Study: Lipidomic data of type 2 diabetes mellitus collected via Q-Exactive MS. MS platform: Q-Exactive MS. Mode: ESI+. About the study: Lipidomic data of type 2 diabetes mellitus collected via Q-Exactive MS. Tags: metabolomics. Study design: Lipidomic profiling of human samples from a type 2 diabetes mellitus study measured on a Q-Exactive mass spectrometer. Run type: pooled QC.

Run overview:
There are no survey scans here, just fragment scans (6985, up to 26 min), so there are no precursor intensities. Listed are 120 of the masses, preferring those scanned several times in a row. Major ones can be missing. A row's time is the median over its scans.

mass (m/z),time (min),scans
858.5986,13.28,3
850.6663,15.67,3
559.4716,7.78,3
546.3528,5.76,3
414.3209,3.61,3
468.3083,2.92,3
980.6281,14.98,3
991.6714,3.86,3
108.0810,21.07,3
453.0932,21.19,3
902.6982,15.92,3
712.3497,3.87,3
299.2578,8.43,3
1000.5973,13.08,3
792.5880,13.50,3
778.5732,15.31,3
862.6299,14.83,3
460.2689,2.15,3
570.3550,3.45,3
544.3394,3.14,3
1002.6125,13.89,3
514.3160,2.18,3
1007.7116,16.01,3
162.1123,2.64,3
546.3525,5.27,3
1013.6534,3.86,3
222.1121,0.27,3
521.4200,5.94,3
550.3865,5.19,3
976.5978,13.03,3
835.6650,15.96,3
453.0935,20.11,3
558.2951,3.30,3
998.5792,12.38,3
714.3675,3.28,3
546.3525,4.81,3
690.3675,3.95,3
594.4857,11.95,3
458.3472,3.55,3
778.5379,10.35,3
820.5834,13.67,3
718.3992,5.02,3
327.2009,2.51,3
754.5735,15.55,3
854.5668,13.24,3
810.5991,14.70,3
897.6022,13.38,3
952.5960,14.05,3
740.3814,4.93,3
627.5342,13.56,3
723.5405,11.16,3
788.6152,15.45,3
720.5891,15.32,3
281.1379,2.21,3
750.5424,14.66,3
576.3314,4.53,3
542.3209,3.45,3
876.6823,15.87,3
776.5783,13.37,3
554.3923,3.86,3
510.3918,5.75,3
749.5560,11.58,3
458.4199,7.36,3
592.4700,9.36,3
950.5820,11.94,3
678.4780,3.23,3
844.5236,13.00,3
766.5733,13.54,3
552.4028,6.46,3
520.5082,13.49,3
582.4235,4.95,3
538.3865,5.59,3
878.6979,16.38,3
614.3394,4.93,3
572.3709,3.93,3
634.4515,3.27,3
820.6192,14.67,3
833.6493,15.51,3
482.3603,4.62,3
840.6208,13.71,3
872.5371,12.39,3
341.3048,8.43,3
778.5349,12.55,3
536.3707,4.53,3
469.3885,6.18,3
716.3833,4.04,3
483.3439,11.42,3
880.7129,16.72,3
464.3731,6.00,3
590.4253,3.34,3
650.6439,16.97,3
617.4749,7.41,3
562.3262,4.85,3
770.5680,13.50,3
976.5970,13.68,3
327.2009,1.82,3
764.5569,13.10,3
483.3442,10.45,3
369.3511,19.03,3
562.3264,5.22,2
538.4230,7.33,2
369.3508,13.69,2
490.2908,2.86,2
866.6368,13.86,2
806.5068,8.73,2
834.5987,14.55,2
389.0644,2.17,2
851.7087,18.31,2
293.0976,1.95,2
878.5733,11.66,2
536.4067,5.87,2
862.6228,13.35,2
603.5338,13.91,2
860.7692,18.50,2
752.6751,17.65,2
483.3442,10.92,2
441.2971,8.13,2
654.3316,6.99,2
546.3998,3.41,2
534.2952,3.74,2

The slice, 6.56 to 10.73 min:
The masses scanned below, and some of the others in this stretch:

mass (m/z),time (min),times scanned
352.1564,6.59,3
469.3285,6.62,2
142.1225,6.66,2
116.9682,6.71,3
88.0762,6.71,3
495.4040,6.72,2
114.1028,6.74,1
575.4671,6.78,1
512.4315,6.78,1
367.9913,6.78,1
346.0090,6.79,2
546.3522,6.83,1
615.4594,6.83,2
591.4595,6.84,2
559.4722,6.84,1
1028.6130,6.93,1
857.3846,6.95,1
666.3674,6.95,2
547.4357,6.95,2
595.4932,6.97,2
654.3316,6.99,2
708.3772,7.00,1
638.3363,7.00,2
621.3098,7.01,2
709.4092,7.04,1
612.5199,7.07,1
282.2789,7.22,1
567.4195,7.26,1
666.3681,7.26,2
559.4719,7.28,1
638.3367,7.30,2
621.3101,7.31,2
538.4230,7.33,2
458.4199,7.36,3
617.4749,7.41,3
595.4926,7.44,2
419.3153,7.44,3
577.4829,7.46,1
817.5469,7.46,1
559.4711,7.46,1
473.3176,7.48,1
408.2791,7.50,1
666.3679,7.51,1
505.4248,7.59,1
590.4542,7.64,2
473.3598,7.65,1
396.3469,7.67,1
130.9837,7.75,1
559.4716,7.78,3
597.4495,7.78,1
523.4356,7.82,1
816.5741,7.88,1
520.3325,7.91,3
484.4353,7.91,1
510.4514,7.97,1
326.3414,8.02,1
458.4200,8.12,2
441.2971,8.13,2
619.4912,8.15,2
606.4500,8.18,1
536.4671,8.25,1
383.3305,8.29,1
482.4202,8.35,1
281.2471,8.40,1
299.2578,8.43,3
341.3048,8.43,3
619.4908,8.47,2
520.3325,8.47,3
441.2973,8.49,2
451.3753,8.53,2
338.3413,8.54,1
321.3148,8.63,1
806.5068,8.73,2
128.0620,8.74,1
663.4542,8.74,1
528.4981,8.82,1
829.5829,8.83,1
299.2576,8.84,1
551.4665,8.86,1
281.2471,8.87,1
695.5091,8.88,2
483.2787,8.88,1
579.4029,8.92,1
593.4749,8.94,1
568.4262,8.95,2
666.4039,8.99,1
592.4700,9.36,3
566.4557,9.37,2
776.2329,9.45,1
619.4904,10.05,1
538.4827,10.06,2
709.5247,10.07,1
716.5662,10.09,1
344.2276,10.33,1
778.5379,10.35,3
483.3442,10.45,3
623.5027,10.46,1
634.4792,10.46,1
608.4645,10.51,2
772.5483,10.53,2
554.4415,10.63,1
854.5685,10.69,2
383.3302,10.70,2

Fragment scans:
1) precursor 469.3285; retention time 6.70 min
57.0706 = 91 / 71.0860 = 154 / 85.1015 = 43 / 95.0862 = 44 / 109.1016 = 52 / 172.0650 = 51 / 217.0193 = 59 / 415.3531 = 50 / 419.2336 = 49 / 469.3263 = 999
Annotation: Low-mass fragments fit 109.1016 C8H13+, 95.0862 C7H11+, 85.1015 C6H13+, 71.0860 C5H11+.

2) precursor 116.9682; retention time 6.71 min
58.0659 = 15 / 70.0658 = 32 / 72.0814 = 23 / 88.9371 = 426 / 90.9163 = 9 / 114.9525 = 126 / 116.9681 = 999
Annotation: Reads as inorganic or metal-containing ion. Confidence 0.80.

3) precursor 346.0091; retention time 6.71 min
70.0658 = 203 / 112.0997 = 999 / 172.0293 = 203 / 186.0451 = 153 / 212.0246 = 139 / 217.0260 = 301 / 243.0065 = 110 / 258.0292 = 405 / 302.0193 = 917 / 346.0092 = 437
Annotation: Mass differences fit CO2 to 302.0193. Low-mass fragments fit 70.0658 C4H8N+.

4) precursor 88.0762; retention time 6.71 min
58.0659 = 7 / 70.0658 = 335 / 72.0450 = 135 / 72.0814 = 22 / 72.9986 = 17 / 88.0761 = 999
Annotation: C4H10NO+; most likely C4H9NO as [M+H]+. No structure assigned. Confidence 0.83.
Peak assignments: 88.0761 precursor; 72.0450 C3H6NO+ loss of CH4; 70.0658 C4H8N+ loss of H2O

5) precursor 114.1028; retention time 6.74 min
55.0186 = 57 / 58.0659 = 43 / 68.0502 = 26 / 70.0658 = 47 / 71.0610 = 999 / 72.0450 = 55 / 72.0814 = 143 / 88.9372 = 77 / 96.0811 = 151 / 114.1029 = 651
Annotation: C5H12N3+; most likely C5H11N3 as [M+H]+. No structure assigned. Confidence 0.73.
Peak assignments: 114.1029 precursor; 72.0814 C4H10N+ loss of CH2N2; 71.0610 C3H7N2+ loss of C2H5N; 70.0658 C4H8N+ loss of CH4N2; 58.0659 C3H8N+ loss of C2H4N2

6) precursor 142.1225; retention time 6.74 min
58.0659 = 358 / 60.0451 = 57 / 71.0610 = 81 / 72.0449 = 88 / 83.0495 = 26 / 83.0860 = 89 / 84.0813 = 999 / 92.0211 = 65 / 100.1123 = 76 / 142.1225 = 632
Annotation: C8H16NO+; most likely C8H15NO as [M+H]+. No structure assigned. Confidence 0.71.
Peak assignments: 142.1225 precursor; 100.1123 C6H14N+ loss of C2H2O; 84.0813 C5H10N+ loss of C3H6O; 83.0860 C6H11+ loss of C2H5NO; 72.0449 C3H6NO+ loss of C5H10; 60.0451 C2H6NO+ loss of C6H10; 58.0659 C3H8N+ loss of C5H8O

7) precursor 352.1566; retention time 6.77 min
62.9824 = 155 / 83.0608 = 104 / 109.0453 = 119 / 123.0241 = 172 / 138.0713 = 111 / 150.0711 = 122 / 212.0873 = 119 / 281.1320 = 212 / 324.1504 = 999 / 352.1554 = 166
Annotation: Low-mass fragments fit 83.0608 C4H7N2+.

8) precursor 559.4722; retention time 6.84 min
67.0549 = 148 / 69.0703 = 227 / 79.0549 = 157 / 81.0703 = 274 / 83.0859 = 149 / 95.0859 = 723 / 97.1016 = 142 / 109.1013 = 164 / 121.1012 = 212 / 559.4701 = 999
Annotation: Best ion formula, uncertain: C36H63O4+. This ion alone may not settle the call. Confidence 0.74.
Peak assignments: 559.4701 precursor; 121.1012 C9H13+; 109.1013 C8H13+; 97.1016 C7H13+; 95.0859 C7H11+; 83.0859 C6H11+; 81.0703 C6H9+; 79.0549 C6H7+; 69.0703 C5H9+; 67.0549 C5H7+

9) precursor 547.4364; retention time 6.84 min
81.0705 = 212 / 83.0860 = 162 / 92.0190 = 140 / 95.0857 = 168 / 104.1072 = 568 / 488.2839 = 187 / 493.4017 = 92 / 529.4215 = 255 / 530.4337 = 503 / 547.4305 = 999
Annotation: Low-mass fragments fit 104.1072 C5H14NO+, 95.0857 C7H11+, 83.0860 C6H11+, 81.0705 C6H9+.

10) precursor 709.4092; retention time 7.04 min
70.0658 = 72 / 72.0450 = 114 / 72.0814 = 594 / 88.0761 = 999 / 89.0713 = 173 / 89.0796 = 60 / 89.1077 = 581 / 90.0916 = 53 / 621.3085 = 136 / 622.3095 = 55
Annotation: Low-mass fragments fit 90.0916 C4H12NO+, 89.1077 C4H13N2+, 89.0713 C3H9N2O+, 88.0761 C4H10NO+, 72.0814 C4H10N+, 72.0450 C3H6NO+, 70.0658 C4H8N+.

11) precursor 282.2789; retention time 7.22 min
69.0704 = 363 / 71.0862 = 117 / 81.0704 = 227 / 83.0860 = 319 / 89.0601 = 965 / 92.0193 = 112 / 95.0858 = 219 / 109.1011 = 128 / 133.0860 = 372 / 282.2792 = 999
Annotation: Ion formula C18H36NO+; adduct and structure open.

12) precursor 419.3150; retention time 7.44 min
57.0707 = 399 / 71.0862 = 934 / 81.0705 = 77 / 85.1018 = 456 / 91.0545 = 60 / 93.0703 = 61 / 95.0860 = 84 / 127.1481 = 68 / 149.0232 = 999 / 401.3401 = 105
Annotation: Ion formula C26H43O4+; adduct and structure open. Confidence 1.00.
Peak assignments: 149.0232 C8H5O3+; 127.1481 C9H19+; 95.0860 C7H11+; 93.0703 C7H9+; 91.0545 C7H7+; 85.1018 C6H13+; 81.0705 C6H9+; 71.0862 C5H11+; 57.0707 C4H9+

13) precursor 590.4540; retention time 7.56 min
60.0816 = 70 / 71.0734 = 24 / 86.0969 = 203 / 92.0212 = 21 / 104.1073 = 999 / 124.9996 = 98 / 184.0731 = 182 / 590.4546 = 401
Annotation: Ion formula C32H65NO6P+; adduct and structure open. Confidence 0.98.
Peak assignments: 590.4546 precursor; 184.0731 C5H15NO4P+; 124.9996 C2H6O4P+; 104.1073 C5H14NO+; 86.0969 C5H12N+; 60.0816 C3H10N+

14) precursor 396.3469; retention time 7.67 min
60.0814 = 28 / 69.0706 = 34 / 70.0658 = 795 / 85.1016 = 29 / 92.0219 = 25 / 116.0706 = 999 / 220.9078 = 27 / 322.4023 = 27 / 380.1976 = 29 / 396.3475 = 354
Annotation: C24H46NO3+; most likely C24H45NO3 as [M+H]+. No structure assigned. Confidence 0.93. Class: Carboxylic acids and derivatives.
Chance of each structure for C24H45NO3 [M+H]+: 1-nonadecanoylpyrrolidine-2-carboxylic acid, CCCCCCCCCCCCCCCCCCC(=O)N1CCCC1C(=O)O (in silico), p=21%; not listed, p=79%
Peak assignments: 396.3475 precursor; 116.0706 C5H10NO2+; 70.0658 C4H8N+

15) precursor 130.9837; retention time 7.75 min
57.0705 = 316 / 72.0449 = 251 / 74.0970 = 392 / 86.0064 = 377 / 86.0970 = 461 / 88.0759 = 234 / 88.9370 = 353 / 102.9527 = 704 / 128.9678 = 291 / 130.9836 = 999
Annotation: Mass differences fit C2H4 to 102.9527, C3H6 to 88.9370.

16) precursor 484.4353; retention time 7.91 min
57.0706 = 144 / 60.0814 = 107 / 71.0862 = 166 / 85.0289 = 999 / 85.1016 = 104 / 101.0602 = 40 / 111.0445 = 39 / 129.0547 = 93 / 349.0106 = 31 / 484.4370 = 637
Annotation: Ion formula C29H58NO4+; adduct and structure open. Confidence 1.00. Class: Fatty Acyls.
Peak assignments: 484.4370 precursor; 129.0547 C6H9O3+; 101.0602 C5H9O2+; 85.1016 C6H13+; 85.0289 C4H5O2+; 71.0862 C5H11+; 60.0814 C3H10N+; 57.0706 C4H9+

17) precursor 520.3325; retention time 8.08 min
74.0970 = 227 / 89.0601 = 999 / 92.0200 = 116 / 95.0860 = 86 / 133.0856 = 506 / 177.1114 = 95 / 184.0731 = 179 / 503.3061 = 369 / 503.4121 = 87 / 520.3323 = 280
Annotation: Ion formula C22H50NO12+; adduct and structure open. Confidence 0.95. Class: Organooxygen compounds.
Peak assignments: 520.3323 precursor; 503.3061 C22H47O12+ loss of NH3; 133.0856 C6H13O3+; 95.0860 C7H11+; 89.0601 C4H9O2+

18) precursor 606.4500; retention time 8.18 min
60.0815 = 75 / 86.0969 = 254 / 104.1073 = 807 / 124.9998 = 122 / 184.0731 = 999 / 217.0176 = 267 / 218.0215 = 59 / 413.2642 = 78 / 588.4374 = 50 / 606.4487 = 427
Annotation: lysophosphatidylcholine; LPC 24:1; C32H64NO7P; [M+H]+. Double-bond position and branching are not determined.
Peak assignments: 606.4487 precursor; 184.0731 C5H15NO4P+; 124.9998 C2H6O4P+; 104.1073 C5H14NO+; 86.0969 C5H12N+; 60.0815 C3H10N+

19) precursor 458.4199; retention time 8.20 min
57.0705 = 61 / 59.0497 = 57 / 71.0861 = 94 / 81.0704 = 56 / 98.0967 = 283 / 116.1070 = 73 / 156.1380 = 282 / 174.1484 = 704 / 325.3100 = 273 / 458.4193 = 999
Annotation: Ion formula C27H56NO4+; adduct and structure open. Confidence 0.98. Class: Fatty Acyls.
Peak assignments: 458.4193 precursor; 325.3100 C21H41O2+ loss of C6H15NO2; 174.1484 C9H20NO2+; 156.1380 C9H18NO+; 116.1070 C6H14NO+; 98.0967 C6H12N+; 81.0704 C6H9+; 71.0861 C5H11+; 59.0497 C3H7O+; 57.0705 C4H9+

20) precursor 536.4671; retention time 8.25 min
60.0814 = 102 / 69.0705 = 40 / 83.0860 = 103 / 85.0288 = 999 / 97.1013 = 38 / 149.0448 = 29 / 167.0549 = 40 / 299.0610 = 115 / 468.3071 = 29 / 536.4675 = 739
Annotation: Lipid CAR 26:2 (C33H61NO4, [M+H]+); chains and positions are not fixed. Confidence 0.96.
Peak assignments: 536.4675 precursor; 85.0288 C4H5O2+; 83.0860 C6H11+; 69.0705 C5H9+; 60.0814 C3H10N+

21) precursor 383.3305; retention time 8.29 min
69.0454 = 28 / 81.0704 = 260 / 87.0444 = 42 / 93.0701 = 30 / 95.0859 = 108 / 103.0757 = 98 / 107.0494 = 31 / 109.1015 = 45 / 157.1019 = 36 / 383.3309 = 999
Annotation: Ion formula C27H43O+; adduct and structure open. Confidence 0.93. Class: Steroids and steroid derivatives.
Chance of each structure for C27H42O [M+H]+: 3,5-cholestadien-7-one, CC(C)CCCC(C)C1CCC2C3C(=O)C=C4C=CCCC4(C)C3CCC12C, p=36%; CC(C)CCCC(C)C1CCC2C3=CC=C4CC(=O)CCC4(C)C3CCC21C, p=9%; CC(C)CCCC(C)C1CCC2C3=CC(=O)C45CC4CCC5(C)C3CCC21C, p=8%; CC(C)CCCC(C)C1CCC2C3=CC(=O)C4CC=CCC4(C)C3CCC21C, p=3%; CC(C)CCCC(C)C1CCC2C3C(C=O)=C4C=CCCC4(C)C3CCC12C, p=3%; not listed, p=41%
Peak assignments: 383.3309 precursor; 157.1019 C12H13+; 109.1015 C8H13+; 107.0494 C7H7O+; 95.0859 C7H11+; 93.0701 C7H9+; 81.0704 C6H9+

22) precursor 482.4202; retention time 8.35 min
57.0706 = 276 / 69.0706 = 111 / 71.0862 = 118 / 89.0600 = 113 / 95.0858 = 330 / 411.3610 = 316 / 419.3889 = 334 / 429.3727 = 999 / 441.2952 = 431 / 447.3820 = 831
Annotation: C29H56NO4+; most likely C29H52O4 as [M+NH4]+. No structure assigned. Confidence 0.96.
Peak assignments: 429.3727 C29H49O2+ loss of 2 H2O + NH3; 419.3889 C28H51O2+ loss of CH5NO2; 95.0858 C7H11+; 71.0862 C5H11+; 69.0706 C5H9+; 57.0706 C4H9+

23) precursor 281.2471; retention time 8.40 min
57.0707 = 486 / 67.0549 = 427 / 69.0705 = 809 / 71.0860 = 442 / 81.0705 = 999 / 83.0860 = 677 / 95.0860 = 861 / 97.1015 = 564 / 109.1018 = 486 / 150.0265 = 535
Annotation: Ion formula C18H33O2+; adduct and structure open. Confidence 1.00. Class: Fatty Acyls.
Peak assignments: 109.1018 C8H13+ loss of C10H20O2; 97.1015 C7H13+ loss of C11H20O2; 95.0860 C7H11+ loss of C11H22O2; 83.0860 C6H11+ loss of C12H22O2; 81.0705 C6H9+; 71.0860 C5H11+; 69.0705 C5H9+; 67.0549 C5H7+; 57.0707 C4H9+

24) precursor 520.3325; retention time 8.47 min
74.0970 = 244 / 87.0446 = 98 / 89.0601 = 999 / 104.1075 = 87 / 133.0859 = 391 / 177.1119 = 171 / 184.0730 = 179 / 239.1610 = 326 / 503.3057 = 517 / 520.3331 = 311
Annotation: Ion formula C22H50NO12+; adduct and structure open. Confidence 0.94. Class: Organooxygen compounds.
Peak assignments: 520.3331 precursor; 503.3057 C22H47O12+ loss of NH3; 177.1119 C8H17O4+; 133.0859 C6H13O3+; 89.0601 C4H9O2+; 87.0446 C4H7O2+

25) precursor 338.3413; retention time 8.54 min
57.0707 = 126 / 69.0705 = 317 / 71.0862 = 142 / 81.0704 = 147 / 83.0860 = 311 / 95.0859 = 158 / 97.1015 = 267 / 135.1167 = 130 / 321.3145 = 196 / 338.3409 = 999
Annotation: Ion formula C22H44NO+; adduct and structure open. May be an in-source fragment. Confidence 1.00.
Peak assignments: 338.3409 precursor; 135.1167 C10H15+; 97.1015 C7H13+; 95.0859 C7H11+; 83.0860 C6H11+; 81.0704 C6H9+; 71.0862 C5H11+; 69.0705 C5H9+; 57.0707 C4H9+

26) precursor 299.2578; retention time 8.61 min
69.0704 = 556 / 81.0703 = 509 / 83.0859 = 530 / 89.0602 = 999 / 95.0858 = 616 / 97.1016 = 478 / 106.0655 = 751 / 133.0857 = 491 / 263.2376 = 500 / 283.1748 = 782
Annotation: Ion formula C18H35O3+; adduct and structure open. Confidence 1.00.
Chance of each structure for C18H34O3 [M+H]+: FA 18:1+1O, CCCCCCCCC1OC1CCCCCCCC(=O)O, p=13%; not listed, p=87%
Peak assignments: 263.2376 C18H31O+ loss of 2 H2O; 97.1016 C7H13+; 95.0858 C7H11+; 83.0859 C6H11+; 81.0703 C6H9+; 69.0704 C5H9+

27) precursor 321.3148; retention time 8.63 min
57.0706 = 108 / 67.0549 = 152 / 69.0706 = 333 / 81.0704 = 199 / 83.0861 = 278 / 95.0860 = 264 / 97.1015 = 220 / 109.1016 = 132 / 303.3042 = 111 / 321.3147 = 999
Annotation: Ion formula C22H41O+; adduct and structure open. Confidence 1.00. Class: Fatty Acyls. May be an in-source fragment.
Peak assignments: 321.3147 precursor; 109.1016 C8H13+; 97.1015 C7H13+; 95.0860 C7H11+; 83.0861 C6H11+; 81.0704 C6H9+; 69.0706 C5H9+; 67.0549 C5H7+; 57.0706 C4H9+

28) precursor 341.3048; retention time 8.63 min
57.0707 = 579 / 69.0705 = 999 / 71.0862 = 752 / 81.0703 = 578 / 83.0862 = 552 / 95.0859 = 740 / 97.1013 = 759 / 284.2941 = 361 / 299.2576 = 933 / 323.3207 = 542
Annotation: Ion formula C21H41O3+; adduct and structure open. Confidence 0.99.
Peak assignments: 97.1013 C7H13+; 95.0859 C7H11+; 83.0862 C6H11+; 81.0703 C6H9+; 71.0862 C5H11+; 69.0705 C5H9+; 57.0707 C4H9+

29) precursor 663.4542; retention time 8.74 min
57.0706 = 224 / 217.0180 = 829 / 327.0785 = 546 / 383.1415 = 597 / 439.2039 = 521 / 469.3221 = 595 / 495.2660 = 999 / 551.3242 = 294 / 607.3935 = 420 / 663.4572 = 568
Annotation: [M+H]+ of C42H63O4P; a weak lead is Tris(2,4-di-tert-butylphenyl)phosphate, CC(C)(C)c1ccc(OP(=O)(Oc2ccc(C(C)(C)C)cc2C(C)(C)C)Oc2ccc(C(C)(C)C)cc2C(C)(C)C)c(C(C)(C)C)c1 or something close to it. Confidence 0.67. Class: Organic phosphoric acids and derivatives.
Chance of each structure for C42H63O4P [M+H]+: Tris(2,4-di-tert-butylphenyl)phosphate, CC(C)(C)c1ccc(OP(=O)(Oc2ccc(C(C)(C)C)cc2C(C)(C)C)Oc2ccc(C(C)(C)C)cc2C(C)(C)C)c(C(C)(C)C)c1, p=44%; tris(3,5-ditert-butylphenyl) phosphate, CC(C)(C)c1cc(OP(=O)(Oc2cc(C(C)(C)C)cc(C(C)(C)C)c2)Oc2cc(C(C)(C)C)cc(C(C)(C)C)c2)cc(C(C)(C)C)c1, p=5%; not listed, p=51%
Peak assignments: 663.4572 precursor; 607.3935 C38H56O4P+ loss of C4H8; 495.2660 C30H40O4P+ loss of C12H24; 439.2039 C26H32O4P+; 383.1415 C22H24O4P+; 327.0785 C18H16O4P+; 57.0706 C4H9+

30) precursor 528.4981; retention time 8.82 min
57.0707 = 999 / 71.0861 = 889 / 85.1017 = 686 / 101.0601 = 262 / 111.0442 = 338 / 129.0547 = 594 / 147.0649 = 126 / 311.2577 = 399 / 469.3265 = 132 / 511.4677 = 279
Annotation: C32H66NO4+; most likely C32H62O4 as [M+NH4]+. No structure assigned. Confidence 0.99.
Chance of each structure for C32H62O4 [M+NH4]+: bis(11-methyldodecyl) hexanedioate, CC(C)CCCCCCCCCCOC(=O)CCCCC(=O)OCCCCCCCCCCC(C)C, p=23%; ditridecyl hexanedioate, CCCCCCCCCCCCCOC(=O)CCCCC(=O)OCCCCCCCCCCCCC, p=6%; bis(3-butylnonyl) hexanedioate, CCCCCCC(CCCC)CCOC(=O)CCCCC(=O)OCCC(CCCC)CCCCCC, p=5%; not listed, p=66%
Peak assignments: 147.0649 C6H11O4+; 129.0547 C6H9O3+; 111.0442 C6H7O2+; 101.0601 C5H9O2+; 85.1017 C6H13+; 71.0861 C5H11+; 57.0707 C4H9+

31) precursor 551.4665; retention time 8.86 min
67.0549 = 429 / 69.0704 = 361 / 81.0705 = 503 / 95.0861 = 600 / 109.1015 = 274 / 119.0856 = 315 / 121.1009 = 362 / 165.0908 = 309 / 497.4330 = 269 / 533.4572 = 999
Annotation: Level 4: C34H63O5+.
Peak assignments: 533.4572 C34H61O4+ loss of H2O; 165.0908 C10H13O2+; 121.1009 C9H13+; 119.0856 C9H11+; 109.1015 C8H13+; 95.0861 C7H11+; 81.0705 C6H9+; 69.0704 C5H9+; 67.0549 C5H7+

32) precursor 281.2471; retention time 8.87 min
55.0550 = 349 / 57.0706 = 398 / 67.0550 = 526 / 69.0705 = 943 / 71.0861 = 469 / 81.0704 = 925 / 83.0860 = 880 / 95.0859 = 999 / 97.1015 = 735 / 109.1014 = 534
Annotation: Ion formula C18H33O2+; adduct and structure open. Confidence 1.00. Class: Fatty Acyls.
Peak assignments: 109.1014 C8H13+ loss of C10H20O2; 97.1015 C7H13+ loss of C11H20O2; 95.0859 C7H11+ loss of C11H22O2; 83.0860 C6H11+ loss of C12H22O2; 81.0704 C6H9+; 71.0861 C5H11+; 69.0705 C5H9+; 67.0550 C5H7+; 57.0706 C4H9+; 55.0550 C4H7+

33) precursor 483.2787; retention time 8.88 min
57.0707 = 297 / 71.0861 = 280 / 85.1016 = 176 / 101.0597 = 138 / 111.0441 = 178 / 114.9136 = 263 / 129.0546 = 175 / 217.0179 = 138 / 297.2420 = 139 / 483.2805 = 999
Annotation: Low-mass fragments fit 129.0546 C6H9O3+, 111.0441 C6H7O2+, 101.0597 C5H9O2+, 85.1016 C6H13+, 71.0861 C5H11+.

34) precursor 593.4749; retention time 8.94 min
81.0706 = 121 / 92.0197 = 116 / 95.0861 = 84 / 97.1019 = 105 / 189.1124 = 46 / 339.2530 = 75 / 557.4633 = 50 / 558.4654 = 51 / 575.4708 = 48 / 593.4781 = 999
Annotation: Low-mass fragments fit 97.1019 C7H13+, 95.0861 C7H11+.

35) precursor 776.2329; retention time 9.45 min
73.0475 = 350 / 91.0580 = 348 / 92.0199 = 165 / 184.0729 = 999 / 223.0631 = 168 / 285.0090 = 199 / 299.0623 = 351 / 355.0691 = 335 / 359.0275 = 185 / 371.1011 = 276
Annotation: Reads as siloxane background ion. Confidence 0.95.

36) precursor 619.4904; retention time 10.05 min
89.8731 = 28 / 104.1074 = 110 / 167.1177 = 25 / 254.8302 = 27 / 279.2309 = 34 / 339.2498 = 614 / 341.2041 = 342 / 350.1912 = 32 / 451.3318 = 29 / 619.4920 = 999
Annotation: Best ion formula, uncertain: C36H68NaO6+. This ion alone may not settle the call.

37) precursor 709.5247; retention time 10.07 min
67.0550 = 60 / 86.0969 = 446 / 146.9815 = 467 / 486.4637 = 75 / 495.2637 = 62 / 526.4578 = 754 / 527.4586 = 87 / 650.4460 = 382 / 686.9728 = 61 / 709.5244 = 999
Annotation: Ion formula C38H75N2NaO6P+; adduct and structure open.

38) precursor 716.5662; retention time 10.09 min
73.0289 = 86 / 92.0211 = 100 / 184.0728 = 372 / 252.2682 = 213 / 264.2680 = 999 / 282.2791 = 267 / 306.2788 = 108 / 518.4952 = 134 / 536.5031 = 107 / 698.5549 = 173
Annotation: Mass differences fit C6H12O6 to 536.5031. Low-mass fragments fit 73.0289 C3H5O2+.

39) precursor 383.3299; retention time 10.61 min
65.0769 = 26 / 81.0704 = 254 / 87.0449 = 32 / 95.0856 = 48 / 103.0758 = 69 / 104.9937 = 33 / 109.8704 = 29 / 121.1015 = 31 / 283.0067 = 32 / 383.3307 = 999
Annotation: Ion formula C27H43O+; adduct and structure open. Confidence 0.93. Class: Steroids and steroid derivatives. This scan alone may not settle the call.
Chance of each structure for C27H42O [M+H]+: 3,5-cholestadien-7-one, CC(C)CCCC(C)C1CCC2C3C(=O)C=C4C=CCCC4(C)C3CCC12C, p=31%; CC(C)CCCC(C)C1CCC2C3=CC=C4CC(=O)CCC4(C)C3CCC21C, p=11%; CC(C)CCCC(C)C1CCC2C3C(C=O)=C4C=CCCC4(C)C3CCC12C, p=5%; not listed, p=53%
Peak assignments: 383.3307 precursor; 121.1015 C9H13+; 95.0856 C7H11+; 81.0704 C6H9+

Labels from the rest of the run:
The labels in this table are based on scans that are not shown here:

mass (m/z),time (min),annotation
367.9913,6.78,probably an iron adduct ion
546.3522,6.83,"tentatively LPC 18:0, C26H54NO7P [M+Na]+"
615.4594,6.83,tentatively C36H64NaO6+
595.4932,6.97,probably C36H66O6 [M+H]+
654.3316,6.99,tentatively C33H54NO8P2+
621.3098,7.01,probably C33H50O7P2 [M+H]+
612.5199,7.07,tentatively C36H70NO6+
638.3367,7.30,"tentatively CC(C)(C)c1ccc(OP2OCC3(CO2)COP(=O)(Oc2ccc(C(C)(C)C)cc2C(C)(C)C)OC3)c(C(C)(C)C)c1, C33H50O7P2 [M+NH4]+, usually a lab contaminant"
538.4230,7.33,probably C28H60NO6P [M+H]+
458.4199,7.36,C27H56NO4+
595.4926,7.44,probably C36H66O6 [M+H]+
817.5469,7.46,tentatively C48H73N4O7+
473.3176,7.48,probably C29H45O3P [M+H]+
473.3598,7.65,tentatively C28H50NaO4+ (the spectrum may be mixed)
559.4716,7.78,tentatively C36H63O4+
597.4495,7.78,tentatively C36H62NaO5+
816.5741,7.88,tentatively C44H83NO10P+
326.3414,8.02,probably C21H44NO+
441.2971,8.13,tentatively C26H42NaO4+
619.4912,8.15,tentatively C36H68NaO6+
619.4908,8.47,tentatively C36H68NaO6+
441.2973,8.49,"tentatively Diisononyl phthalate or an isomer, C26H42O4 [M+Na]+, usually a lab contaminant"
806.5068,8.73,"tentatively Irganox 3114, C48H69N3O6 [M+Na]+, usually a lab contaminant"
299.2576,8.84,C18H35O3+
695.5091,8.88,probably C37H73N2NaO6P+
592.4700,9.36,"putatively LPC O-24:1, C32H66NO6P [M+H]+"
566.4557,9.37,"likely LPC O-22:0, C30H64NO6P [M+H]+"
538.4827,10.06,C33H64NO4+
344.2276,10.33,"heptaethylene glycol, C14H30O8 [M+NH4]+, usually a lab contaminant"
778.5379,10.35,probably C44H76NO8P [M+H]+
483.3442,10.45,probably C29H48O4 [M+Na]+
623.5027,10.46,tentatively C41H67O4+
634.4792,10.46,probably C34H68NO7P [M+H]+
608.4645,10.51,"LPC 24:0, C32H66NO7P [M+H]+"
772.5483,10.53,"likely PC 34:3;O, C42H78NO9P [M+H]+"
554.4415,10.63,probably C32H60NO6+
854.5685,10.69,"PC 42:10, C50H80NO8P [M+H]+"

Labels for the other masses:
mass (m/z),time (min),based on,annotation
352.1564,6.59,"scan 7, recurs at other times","unknown (perhaps background, or a peak's tail)"
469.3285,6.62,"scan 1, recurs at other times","unknown (perhaps background, or a peak's tail)"
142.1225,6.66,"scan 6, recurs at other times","probably C8H15NO [M+H]+ (perhaps background, or a peak's tail)"
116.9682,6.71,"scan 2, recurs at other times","probably an inorganic or metal-containing ion (perhaps background, or a peak's tail)"
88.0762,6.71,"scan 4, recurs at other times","probably C4H9NO [M+H]+ (perhaps background, or a peak's tail)"
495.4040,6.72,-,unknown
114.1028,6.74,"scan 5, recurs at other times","probably C5H11N3 [M+H]+ (perhaps background, or a peak's tail)"
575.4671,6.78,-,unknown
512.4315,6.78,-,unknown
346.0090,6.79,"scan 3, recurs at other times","unknown (perhaps background, or a peak's tail)"
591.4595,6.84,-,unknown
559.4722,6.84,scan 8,tentatively C36H63O4+
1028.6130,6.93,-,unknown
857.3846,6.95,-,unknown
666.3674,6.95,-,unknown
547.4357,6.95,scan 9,unknown
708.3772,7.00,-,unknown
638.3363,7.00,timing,probably [M+NH4]+ of the molecule that gives 621.3098 (C33H50O7P2)
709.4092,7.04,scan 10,unknown
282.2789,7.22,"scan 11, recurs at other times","probably C18H36NO+ (perhaps background, or a peak's tail)"
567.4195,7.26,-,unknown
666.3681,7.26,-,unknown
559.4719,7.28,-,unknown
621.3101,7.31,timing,"probably [M+H]+ of the molecule that gives 638.3367 (C33H50O7P2), usually a lab contaminant"
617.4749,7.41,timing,probably [M+Na]+ of the molecule that gives 595.4926 (C36H66O6)
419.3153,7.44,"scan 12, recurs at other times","C26H43O4+ (perhaps background, or a peak's tail)"
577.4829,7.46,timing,probably [M+H-H2O]+ of the molecule that gives 595.4926 (C36H66O6)
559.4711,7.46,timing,probably [M+H-2H2O]+ of the molecule that gives 595.4926 (C36H66O6)
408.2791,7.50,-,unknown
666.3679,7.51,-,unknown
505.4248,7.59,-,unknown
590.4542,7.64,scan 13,C32H65NO6P+
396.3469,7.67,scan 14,probably C24H45NO3 [M+H]+
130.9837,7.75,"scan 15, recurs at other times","unknown (perhaps background, or a peak's tail)"
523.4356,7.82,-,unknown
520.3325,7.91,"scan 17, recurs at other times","C22H50NO12+ (perhaps background, or a peak's tail)"
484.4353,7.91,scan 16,C29H58NO4+
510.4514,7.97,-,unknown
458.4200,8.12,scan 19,C27H56NO4+
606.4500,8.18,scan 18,"LPC 24:1, C32H64NO7P [M+H]+"
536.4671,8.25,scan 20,"CAR 26:2, C33H61NO4 [M+H]+"
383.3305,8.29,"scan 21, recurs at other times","C27H43O+ (perhaps background, or a peak's tail)"
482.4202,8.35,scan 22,probably C29H52O4 [M+NH4]+
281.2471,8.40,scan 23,C18H33O2+
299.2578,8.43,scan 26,C18H35O3+
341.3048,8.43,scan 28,C21H41O3+
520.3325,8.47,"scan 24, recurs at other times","C22H50NO12+ (perhaps background, or a peak's tail)"
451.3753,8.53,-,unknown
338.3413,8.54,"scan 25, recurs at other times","C22H44NO+ (perhaps background, or a peak's tail)"
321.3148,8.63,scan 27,C22H41O+
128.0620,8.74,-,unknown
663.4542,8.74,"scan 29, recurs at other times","tentatively Tris(2,4-di-tert-butylphenyl)phosphate or an isomer, C42H63O4P [M+H]+, usually a lab contaminant (perhaps background, or a peak's tail)"
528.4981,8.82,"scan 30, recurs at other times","probably C32H62O4 [M+NH4]+ (perhaps background, or a peak's tail)"
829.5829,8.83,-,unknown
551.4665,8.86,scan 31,C34H63O5+
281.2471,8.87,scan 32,C18H33O2+
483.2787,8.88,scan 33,unknown
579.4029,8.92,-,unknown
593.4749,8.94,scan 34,unknown
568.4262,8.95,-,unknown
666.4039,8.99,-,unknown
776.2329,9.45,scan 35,probably a siloxane background ion
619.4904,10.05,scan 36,tentatively C36H68NaO6+
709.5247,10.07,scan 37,probably C38H75N2NaO6P+
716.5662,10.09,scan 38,unknown
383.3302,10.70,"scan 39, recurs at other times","probably C27H43O+ (perhaps background, or a peak's tail)"

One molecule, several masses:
- At 7.01 min, 2 masses probably come from one molecule, C33H50O7P2: 621.3098 [M+H]+ and 638.3363 [M+NH4]+.
- At 7.30 min, 2 masses probably come from one molecule, tentatively CC(C)(C)c1ccc(OP2OCC3(CO2)COP(=O)(Oc2ccc(C(C)(C)C)cc2C(C)(C)C)OC3)c(C(C)(C)C)c1 (C33H50O7P2), usually a lab contaminant: 638.3367 [M+NH4]+ and 621.3101 [M+H]+.
- At 7.44 min, 4 masses probably come from one molecule, C36H66O6: 595.4926 [M+H]+, 617.4749 [M+Na]+, 577.4829 [M+H-H2O]+ and 559.4711 [M+H-2H2O]+.